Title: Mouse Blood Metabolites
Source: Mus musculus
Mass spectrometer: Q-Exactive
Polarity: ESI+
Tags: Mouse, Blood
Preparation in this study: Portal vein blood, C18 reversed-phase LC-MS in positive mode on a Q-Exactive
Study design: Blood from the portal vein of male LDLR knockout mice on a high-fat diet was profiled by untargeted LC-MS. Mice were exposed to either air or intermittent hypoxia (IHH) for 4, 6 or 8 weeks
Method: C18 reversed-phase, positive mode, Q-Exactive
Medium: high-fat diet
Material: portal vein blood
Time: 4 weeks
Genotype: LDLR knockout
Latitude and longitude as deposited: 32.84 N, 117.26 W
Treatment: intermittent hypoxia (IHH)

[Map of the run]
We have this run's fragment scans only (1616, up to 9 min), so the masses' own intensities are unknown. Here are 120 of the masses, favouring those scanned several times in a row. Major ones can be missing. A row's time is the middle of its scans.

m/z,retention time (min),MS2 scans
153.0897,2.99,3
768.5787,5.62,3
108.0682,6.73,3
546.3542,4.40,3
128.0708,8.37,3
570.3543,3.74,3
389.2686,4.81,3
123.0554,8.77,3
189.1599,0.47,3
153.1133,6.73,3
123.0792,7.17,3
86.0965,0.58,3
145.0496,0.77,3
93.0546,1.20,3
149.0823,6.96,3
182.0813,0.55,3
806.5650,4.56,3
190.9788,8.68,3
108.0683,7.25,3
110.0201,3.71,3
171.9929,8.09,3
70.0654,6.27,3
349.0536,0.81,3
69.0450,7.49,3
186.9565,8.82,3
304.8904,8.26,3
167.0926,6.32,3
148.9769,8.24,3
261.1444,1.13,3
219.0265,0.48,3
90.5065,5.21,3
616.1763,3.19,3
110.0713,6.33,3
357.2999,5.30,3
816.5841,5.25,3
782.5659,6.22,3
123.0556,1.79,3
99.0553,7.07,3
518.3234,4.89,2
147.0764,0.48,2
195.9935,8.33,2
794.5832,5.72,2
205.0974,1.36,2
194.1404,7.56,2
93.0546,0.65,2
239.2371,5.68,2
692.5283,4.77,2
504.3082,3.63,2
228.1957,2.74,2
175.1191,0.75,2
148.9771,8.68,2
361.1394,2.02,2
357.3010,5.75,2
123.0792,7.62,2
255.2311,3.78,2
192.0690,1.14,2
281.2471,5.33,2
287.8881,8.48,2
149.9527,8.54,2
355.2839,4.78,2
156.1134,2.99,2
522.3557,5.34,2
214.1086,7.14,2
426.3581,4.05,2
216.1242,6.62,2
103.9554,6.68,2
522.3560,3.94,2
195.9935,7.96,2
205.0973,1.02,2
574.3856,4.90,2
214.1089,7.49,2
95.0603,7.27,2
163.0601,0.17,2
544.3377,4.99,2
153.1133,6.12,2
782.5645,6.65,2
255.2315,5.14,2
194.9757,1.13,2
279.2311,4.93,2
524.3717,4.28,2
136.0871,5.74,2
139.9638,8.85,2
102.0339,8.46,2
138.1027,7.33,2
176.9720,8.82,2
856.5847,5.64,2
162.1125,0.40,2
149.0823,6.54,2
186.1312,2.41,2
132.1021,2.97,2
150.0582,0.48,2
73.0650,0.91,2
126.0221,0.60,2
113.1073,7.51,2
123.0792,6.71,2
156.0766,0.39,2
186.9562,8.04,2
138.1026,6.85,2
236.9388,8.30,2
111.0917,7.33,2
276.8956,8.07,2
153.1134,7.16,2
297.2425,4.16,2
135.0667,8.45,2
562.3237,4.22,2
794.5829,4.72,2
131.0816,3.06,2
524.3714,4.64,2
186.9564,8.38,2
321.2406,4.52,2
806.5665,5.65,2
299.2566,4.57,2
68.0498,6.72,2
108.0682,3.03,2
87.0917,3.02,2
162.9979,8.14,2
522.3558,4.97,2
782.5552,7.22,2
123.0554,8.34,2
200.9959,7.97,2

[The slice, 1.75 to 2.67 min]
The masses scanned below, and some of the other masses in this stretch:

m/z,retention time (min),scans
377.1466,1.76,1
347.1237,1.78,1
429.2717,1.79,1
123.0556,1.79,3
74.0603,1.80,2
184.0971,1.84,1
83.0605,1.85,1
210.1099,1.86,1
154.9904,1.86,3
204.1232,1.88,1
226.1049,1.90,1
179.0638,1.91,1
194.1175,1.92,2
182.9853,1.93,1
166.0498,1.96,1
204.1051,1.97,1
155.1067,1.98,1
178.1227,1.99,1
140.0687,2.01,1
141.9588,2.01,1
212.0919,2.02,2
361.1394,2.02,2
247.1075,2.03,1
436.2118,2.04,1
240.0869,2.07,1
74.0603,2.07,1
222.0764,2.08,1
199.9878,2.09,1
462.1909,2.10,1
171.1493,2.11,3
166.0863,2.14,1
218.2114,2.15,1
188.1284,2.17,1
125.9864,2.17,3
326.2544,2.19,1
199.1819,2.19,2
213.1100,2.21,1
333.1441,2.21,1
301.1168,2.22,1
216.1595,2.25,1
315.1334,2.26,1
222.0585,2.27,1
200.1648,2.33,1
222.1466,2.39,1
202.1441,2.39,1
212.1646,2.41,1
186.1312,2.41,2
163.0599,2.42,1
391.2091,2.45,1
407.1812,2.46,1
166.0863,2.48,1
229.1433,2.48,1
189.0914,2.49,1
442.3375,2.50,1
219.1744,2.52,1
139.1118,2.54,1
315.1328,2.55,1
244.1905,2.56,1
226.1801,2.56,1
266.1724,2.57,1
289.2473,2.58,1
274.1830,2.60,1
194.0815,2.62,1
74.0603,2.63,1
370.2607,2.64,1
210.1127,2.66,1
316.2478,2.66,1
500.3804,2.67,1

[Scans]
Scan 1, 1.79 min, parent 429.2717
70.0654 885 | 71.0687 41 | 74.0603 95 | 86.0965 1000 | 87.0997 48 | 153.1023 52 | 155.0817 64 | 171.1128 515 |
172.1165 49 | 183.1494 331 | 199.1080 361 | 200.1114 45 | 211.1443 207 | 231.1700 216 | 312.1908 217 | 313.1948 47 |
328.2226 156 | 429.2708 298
Ion C20H37N4O6+, likely [M+H]+ of C20H36N4O6; structure open. Confidence 0.89.
Fragment ions:
- 70.0654 C4H8N+
- 74.0603 C3H8NO+
- 86.0965 C5H12N+
- 153.1023 C8H13N2O+
- 155.0817 C7H11N2O2+
- 171.1128 C8H15N2O2+
- 183.1494 C10H19N2O+
- 199.1080 C9H15N2O3+
- 211.1443 C11H19N2O2+
- 231.1700 C11H23N2O3+ (loss of C9H14N2O3)
- 312.1908 C15H26N3O4+ (loss of C5H11NO2)
- 328.2226 C16H30N3O4+ (loss of C4H7NO2)
- 429.2708 C20H37N4O6+ precursor
Ranked candidates for C20H36N4O6 [M+H]+:
- CC(C)CC(NC(=O)C1CCCN1C(=O)C(N)C(C)O)C(=O)NC(C(=O)O)C(C)C (in silico) 0.08
- CCC(C)C(NC(=O)C1CCCN1C(=O)C(N)C(C)O)C(=O)NC(C(=O)O)C(C)C (in silico) 0.03
- none of these 0.89

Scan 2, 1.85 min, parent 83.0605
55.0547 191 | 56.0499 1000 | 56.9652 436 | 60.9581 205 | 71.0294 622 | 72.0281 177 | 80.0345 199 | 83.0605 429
Tentative composition C4H7N2+. This spectrum alone may not be enough to confirm it.

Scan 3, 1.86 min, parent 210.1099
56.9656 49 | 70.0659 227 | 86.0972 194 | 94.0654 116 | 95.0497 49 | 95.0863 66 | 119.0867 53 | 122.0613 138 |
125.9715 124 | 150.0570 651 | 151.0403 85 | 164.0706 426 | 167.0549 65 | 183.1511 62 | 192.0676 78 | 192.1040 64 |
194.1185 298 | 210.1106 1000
Low-mass fragments fit 95.0863 C7H11+, 86.0972 C5H12N+, 70.0659 C4H8N+. Often a marker: 86.0972 (leucine or isoleucine immonium), 70.0659 (proline immonium); isomers are possible. No confident formula. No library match.

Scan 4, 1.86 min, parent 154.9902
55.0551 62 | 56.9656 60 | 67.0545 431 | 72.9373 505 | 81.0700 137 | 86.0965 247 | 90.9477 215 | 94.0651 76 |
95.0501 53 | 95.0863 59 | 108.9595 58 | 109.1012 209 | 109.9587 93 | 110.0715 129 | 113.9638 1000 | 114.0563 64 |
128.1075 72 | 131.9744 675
Probably not a sample metabolite as such: iron adduct ion, FeC4H7N2O+. Confidence 0.95.

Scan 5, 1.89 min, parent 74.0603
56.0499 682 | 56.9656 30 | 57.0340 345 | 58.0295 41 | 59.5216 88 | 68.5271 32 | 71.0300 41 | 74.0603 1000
Ion C3H8NO+, likely [M+H]+ of C3H7NO; structure open. Confidence 0.99.
Fragment ions:
- 56.0499 C3H6N+ (loss of H2O)
- 57.0340 C3H5O+ (loss of NH3)
- 58.0295 C2H4NO+ (loss of CH4)
- 74.0603 C3H8NO+ precursor
Ranked candidates for C3H7NO [M+H]+:
- Aminoacetone, CC(=O)CN 0.39
- Propanamide, CCC(N)=O 0.04
- 3-Aminopropanal, NCCC=O 0.03
- none of these 0.54

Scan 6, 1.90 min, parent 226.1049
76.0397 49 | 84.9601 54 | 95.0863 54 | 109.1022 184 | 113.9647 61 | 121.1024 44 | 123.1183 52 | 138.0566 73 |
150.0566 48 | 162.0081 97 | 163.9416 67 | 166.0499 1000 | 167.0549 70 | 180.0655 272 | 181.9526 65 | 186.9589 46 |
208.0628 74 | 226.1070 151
Composition C9H17NNaO4+; not identified further. Another ion of the same compound would help confirm this. Some main peaks are unassigned, so the spectrum may be mixed.

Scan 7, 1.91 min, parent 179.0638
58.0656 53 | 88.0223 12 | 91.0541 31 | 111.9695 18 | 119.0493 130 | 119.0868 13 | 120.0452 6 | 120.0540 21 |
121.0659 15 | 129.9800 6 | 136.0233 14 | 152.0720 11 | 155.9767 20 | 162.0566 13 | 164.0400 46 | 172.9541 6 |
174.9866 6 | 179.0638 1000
Tentative composition C9H11N2S+. This spectrum alone may not be enough to confirm it.

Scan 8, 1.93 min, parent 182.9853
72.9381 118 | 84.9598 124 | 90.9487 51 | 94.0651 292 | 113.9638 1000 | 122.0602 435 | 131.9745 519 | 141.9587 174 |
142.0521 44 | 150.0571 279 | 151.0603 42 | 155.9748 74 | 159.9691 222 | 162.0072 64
Likely inorganic or metal-containing ion. Confidence 0.80.

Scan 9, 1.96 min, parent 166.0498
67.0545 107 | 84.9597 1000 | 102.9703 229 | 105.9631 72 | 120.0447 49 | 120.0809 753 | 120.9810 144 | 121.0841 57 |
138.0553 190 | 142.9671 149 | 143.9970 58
Tentative composition C8H8NO3+. This spectrum alone may not be enough to confirm it. Some main peaks are unassigned, so the spectrum may be mixed.

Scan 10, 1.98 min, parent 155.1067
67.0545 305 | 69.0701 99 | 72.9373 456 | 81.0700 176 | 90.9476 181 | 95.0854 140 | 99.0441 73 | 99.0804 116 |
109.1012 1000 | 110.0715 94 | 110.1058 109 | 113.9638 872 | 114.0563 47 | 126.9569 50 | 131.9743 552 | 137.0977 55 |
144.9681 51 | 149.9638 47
Composition C9H15O2+; not identified further. A better scan would help confirm this. Some main peaks are unassigned, so the spectrum may be mixed.

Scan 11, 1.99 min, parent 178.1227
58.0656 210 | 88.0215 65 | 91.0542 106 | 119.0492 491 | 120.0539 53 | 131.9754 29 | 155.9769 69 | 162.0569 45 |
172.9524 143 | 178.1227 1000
Composition C11H16NO+; not identified further. A better scan would help confirm this. Confidence 0.97.
Fragment ions:
- 58.0656 C3H8N+ (loss of C8H8O)
- 91.0542 C7H7+ (loss of C4H9NO)
- 119.0492 C8H7O+ (loss of C3H9N)
- 178.1227 C11H16NO+ precursor
Ranked candidates for C11H16NO [M]+:
- (2-formylphenyl)methyl-trimethylazanium, C[N+](C)(C)Cc1ccccc1C=O 0.25
- (3-formylphenyl)methyl-trimethylazanium, C[N+](C)(C)Cc1cccc(C=O)c1 0.20
- trimethyl(phenacyl)azanium, C[N+](C)(C)CC(=O)c1ccccc1 0.09
- none of these 0.46

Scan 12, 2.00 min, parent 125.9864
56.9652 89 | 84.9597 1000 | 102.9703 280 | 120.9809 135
Probably not a sample metabolite as such: calcium adduct ion, CaC3H4NO2+. Confidence 0.65.

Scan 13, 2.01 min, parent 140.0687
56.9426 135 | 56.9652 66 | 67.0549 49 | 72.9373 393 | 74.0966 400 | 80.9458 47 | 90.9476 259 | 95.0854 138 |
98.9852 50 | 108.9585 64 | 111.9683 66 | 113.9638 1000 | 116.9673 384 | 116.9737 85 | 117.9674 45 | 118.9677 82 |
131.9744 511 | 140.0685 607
Tentative composition C5H11NNaO2+. This spectrum alone may not be enough to confirm it. Some main peaks are unassigned, so the spectrum may be mixed.

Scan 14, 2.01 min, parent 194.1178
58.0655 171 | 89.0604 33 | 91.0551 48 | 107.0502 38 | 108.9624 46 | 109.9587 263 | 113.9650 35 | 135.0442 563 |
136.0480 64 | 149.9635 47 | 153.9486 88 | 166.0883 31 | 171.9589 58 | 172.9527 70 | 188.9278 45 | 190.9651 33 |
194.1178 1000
Tentative composition C11H16NO2+. Confidence 0.88.
Fragment ions:
- 58.0655 C3H8N+ (loss of C8H8O2)
- 91.0551 C7H7+ (loss of C4H9NO2)
- 107.0502 C7H7O+ (loss of C4H9NO)
- 135.0442 C8H7O2+ (loss of C3H9N)
- 194.1178 C11H16NO2+ precursor
Ranked candidates for C11H16NO2 [M]+:
- (4-carboxyphenyl)methyl-trimethylazanium, C[N+](C)(C)Cc1ccc(C(=O)O)cc1 0.26
- (3-carboxyphenyl)methyl-trimethylazanium, C[N+](C)(C)Cc1cccc(C(=O)O)c1 0.03
- none of these 0.71

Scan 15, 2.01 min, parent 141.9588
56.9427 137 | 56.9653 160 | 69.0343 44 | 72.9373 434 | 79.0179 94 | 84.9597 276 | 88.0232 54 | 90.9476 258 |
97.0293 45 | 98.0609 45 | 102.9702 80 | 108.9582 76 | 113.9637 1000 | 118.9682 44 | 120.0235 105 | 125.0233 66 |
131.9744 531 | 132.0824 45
Probably not a sample metabolite as such: iron adduct ion, FeC3H4NO2+. Confidence 0.97.

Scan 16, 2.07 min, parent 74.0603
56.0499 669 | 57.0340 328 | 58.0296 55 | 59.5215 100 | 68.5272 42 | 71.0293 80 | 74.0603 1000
Ion C3H8NO+, likely [M+H]+ of C3H7NO; structure open. Confidence 0.99.
Fragment ions:
- 56.0499 C3H6N+ (loss of H2O)
- 57.0340 C3H5O+ (loss of NH3)
- 58.0296 C2H4NO+ (loss of CH4)
- 74.0603 C3H8NO+ precursor
Ranked candidates for C3H7NO [M+H]+:
- Aminoacetone, CC(=O)CN 0.39
- Propanamide, CCC(N)=O 0.04
- 3-Aminopropanal, NCCC=O 0.03
- none of these 0.54

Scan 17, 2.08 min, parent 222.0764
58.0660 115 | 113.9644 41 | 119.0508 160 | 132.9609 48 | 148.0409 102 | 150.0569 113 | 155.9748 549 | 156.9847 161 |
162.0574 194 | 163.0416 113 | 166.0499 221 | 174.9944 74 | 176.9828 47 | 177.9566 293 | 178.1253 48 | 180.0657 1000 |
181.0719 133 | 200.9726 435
Ion C11H12NO4+, likely [M+H]+ of C11H11NO4; structure open. Some main peaks are unassigned, so the spectrum may be mixed.

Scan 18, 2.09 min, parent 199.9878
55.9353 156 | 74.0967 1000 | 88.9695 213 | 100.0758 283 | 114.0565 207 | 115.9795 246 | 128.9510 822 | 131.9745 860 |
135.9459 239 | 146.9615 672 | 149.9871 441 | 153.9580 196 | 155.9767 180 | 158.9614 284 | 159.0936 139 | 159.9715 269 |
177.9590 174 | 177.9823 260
Likely inorganic or metal-containing ion. Confidence 0.80.

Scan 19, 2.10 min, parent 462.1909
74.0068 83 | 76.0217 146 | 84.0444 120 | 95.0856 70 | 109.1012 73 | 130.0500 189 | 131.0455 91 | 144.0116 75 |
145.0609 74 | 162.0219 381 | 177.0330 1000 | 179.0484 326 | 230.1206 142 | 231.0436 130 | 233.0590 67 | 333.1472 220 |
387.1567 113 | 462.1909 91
Ion C19H32N3O8S+, likely [M+H]+ of C19H31N3O8S; structure open. Confidence 0.87. Likely class: Carboxylic acids and derivatives.
Fragment ions:
- 74.0068 C2H4NS+
- 76.0217 C2H6NS+
- 84.0444 C4H6NO+
- 95.0856 C7H11+
- 109.1012 C8H13+
- 130.0500 C5H8NO3+
- 131.0455 C4H7N2O3+
- 144.0116 C5H6NO2S+
- 145.0609 C5H9N2O3+
- 162.0219 C5H8NO3S+
- 230.1206 C11H20NO2S+
- 333.1472 C14H25N2O5S+ (loss of C5H7NO3)
- 387.1567 C17H27N2O6S+ (loss of C2H5NO2)
- 462.1909 C19H32N3O8S+ precursor

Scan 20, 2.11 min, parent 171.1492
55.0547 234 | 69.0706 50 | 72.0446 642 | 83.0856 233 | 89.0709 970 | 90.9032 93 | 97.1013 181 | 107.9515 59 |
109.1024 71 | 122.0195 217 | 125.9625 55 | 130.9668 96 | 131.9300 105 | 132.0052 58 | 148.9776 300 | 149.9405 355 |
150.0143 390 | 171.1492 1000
[M+H]+ of C9H18N2O; best candidate, uncertain: 3-Cyclohexyl-1,1-dimethylurea, CN(C)C(=O)NC1CCCCC1. Confidence 0.60.
Fragment ions:
- 55.0547 C4H7+ (loss of C5H12N2O)
- 69.0706 C5H9+ (loss of C4H10N2O)
- 72.0446 C3H6NO+ (loss of C6H13N)
- 83.0856 C6H11+ (loss of C3H8N2O)
- 89.0709 C3H9N2O+ (loss of C6H10)
- 97.1013 C7H13+ (loss of C2H6N2O)
- 109.1024 C8H13+ (loss of CH6N2O)
- 171.1492 C9H19N2O+ precursor
Ranked candidates for C9H18N2O [M+H]+:
- 3-Cyclohexyl-1,1-dimethylurea, CN(C)C(=O)NC1CCCCC1 0.60
- none of these 0.40

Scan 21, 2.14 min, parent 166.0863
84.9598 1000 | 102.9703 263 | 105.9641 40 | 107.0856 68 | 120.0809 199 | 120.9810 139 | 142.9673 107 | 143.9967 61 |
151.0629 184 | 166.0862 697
Composition C9H12NO2+; not identified further. Some main peaks are unassigned, so the spectrum may be mixed.

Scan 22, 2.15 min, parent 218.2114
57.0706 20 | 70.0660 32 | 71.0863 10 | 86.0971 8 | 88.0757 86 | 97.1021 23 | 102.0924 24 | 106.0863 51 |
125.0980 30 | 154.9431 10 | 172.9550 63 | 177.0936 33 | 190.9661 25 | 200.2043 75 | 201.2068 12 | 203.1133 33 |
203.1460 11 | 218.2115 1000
Composition C12H28NO2+; not identified further.

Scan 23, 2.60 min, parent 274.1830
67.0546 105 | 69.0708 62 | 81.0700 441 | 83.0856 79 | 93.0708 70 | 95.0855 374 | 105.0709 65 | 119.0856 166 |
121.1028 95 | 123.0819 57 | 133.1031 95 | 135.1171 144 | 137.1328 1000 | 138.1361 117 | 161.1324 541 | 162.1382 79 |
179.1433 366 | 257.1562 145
Tentative composition C14H28NO2S+. Confidence 0.71.
Fragment ions:
- 67.0546 C5H7+
- 69.0708 C5H9+
- 81.0700 C6H9+ (loss of C8H19NO2S)
- 83.0856 C6H11+ (loss of C8H17NO2S)
- 93.0708 C7H9+
- 95.0855 C7H11+ (loss of C7H17NO2S)
- 105.0709 C8H9+
- 119.0856 C9H11+
- 135.1171 C10H15+
- 137.1328 C10H17+ (loss of C4H11NO2S)
- 161.1324 C12H17+
- 179.1433 C12H19O+
- 257.1562 C14H25O2S+ (loss of NH3)

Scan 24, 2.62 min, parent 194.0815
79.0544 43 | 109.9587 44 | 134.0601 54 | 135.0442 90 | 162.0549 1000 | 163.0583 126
Ion C10H12NO3+, likely [M+H]+ of C10H11NO3; structure open. Confidence 0.85.
Fragment ions:
- 79.0544 C6H7+ (loss of C4H5NO3)
- 134.0601 C8H8NO+ (loss of C2H4O2)
- 135.0442 C8H7O2+ (loss of C2H5NO)
- 162.0549 C9H8NO2+ (loss of CH4O)

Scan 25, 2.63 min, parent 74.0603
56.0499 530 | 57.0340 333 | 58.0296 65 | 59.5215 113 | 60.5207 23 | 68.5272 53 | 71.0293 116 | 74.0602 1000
Ion C3H8NO+, likely [M+H]+ of C3H7NO; structure open. Confidence 0.92.
Fragment ions:
- 56.0499 C3H6N+ (loss of H2O)
- 57.0340 C3H5O+ (loss of NH3)
- 58.0296 C2H4NO+ (loss of CH4)
- 74.0602 C3H8NO+ precursor
Ranked candidates for C3H7NO [M+H]+:
- Aminoacetone, CC(=O)CN 0.42
- Acetone oxime, CC(C)=NO 0.06
- N-Methylacetamide, CNC(C)=O 0.03
- 3-Aminopropanal, NCCC=O 0.03
- none of these 0.46

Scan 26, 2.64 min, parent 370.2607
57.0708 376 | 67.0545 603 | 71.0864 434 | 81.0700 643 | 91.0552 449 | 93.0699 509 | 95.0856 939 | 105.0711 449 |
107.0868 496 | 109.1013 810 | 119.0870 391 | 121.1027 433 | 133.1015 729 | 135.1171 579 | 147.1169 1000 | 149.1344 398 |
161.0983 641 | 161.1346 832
Ion C20H36NO5+, likely [M+NH4]+ of C20H32O5; structure open. Confidence 0.80.
Fragment ions:
- 57.0708 C4H9+
- 67.0545 C5H7+
- 71.0864 C5H11+
- 81.0700 C6H9+
- 91.0552 C7H7+
- 93.0699 C7H9+
- 95.0856 C7H11+
- 105.0711 C8H9+
- 107.0868 C8H11+
- 109.1013 C8H13+
- 133.1015 C10H13+
- 135.1171 C10H15+
- 147.1169 C11H15+
Ranked candidates for C20H32O5 [M+NH4]+:
- Prostaglandin H2, CCCCCC(O)C=CC1C2CC(OO2)C1CC=CCCCC(=O)O 0.31
- 14-deoxy-17-hydroxyandrographolide, CC1(CO)C(O)CCC2(C)C(CCC3=CCOC3=O)C(CO)CCC12 0.08
- CC1CCC2C(C)(CO)C(O)CCC2(C)C12CCC1(COC(=O)C1)O2 0.04
- none of these 0.57

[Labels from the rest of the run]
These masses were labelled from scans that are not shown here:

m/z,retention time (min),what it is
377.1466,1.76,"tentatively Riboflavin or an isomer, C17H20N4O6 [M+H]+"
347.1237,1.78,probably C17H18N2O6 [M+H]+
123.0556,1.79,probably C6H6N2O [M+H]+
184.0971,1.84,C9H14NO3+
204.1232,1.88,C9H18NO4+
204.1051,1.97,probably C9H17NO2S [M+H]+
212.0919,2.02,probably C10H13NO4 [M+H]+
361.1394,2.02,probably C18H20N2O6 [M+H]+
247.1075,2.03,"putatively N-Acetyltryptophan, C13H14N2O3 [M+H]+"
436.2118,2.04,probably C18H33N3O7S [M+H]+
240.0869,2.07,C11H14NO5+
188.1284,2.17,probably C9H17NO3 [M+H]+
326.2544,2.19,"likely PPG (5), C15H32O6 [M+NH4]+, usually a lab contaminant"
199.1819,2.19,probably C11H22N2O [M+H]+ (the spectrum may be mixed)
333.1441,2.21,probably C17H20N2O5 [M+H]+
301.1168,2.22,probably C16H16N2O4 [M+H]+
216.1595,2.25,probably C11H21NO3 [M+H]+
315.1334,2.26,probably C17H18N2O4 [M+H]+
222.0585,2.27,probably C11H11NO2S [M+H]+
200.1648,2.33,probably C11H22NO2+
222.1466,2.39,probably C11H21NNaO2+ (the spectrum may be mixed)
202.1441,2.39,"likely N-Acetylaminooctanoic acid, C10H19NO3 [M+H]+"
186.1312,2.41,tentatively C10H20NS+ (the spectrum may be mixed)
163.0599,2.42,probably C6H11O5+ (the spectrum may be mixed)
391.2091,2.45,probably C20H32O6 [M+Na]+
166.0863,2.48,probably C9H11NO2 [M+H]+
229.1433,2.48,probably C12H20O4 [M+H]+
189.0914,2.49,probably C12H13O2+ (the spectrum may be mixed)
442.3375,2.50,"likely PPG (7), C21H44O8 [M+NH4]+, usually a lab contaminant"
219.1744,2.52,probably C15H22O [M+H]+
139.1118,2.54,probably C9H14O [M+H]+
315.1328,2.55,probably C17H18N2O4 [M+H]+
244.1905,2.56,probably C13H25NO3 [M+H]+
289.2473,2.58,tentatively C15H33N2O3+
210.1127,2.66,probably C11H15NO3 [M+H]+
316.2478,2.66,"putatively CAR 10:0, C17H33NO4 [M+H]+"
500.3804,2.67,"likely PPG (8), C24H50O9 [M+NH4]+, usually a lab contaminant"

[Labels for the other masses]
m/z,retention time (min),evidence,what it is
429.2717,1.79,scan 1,probably C20H36N4O6 [M+H]+
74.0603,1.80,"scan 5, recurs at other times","probably C3H7NO [M+H]+ (perhaps background, or a peak's tail)"
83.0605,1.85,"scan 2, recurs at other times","tentatively C4H7N2+ (perhaps background, or a peak's tail)"
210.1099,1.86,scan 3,unlabelled
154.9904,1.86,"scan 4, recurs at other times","probably an iron adduct ion (perhaps background, or a peak's tail)"
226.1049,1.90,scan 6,probably C9H17NNaO4+ (the spectrum may be mixed)
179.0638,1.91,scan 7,tentatively C9H11N2S+
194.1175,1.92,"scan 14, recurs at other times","tentatively C11H16NO2+ (perhaps background, or a peak's tail)"
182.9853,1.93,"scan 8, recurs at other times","probably an inorganic or metal-containing ion (perhaps background, or a peak's tail)"
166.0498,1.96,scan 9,tentatively C8H8NO3+ (the spectrum may be mixed)
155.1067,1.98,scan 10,probably C9H15O2+ (the spectrum may be mixed)
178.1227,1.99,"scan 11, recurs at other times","probably C11H16NO+ (perhaps background, or a peak's tail)"
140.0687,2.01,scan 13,tentatively C5H11NNaO2+ (the spectrum may be mixed)
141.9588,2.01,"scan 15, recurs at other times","probably an iron adduct ion (perhaps background, or a peak's tail)"
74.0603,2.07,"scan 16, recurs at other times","probably C3H7NO [M+H]+ (perhaps background, or a peak's tail)"
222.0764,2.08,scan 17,probably C11H11NO4 [M+H]+ (the spectrum may be mixed)
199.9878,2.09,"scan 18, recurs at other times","probably an inorganic or metal-containing ion (perhaps background, or a peak's tail)"
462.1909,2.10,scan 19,probably C19H31N3O8S [M+H]+
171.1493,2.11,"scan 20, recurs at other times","tentatively 3-Cyclohexyl-1,1-dimethylurea, C9H18N2O [M+H]+ (perhaps background, or a peak's tail)"
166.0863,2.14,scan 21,probably C9H12NO2+ (the spectrum may be mixed)
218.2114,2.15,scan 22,probably C12H28NO2+
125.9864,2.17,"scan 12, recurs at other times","probably a calcium adduct ion (perhaps background, or a peak's tail)"
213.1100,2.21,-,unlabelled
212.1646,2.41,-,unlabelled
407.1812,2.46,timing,probably [M+K]+ of the molecule that gives 391.2091 (C20H32O6)
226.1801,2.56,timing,probably [M+H-H2O]+ of the molecule that gives 244.1905 (C13H25NO3)
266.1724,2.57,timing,probably [M+Na]+ of the molecule that gives 244.1905 (C13H25NO3)
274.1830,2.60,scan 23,tentatively C14H28NO2S+
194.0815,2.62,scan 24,probably C10H11NO3 [M+H]+
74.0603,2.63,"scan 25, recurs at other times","probably C3H7NO [M+H]+ (perhaps background, or a peak's tail)"
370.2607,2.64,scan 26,probably C20H32O5 [M+NH4]+

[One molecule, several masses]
- At 2.45 min, 2 masses probably come from one molecule, C20H32O6: 391.2091 [M+Na]+ and 407.1812 [M+K]+.
- At 2.56 min, 3 masses probably come from one molecule, C13H25NO3: 244.1905 [M+H]+, 266.1724 [M+Na]+ and 226.1801 [M+H-H2O]+.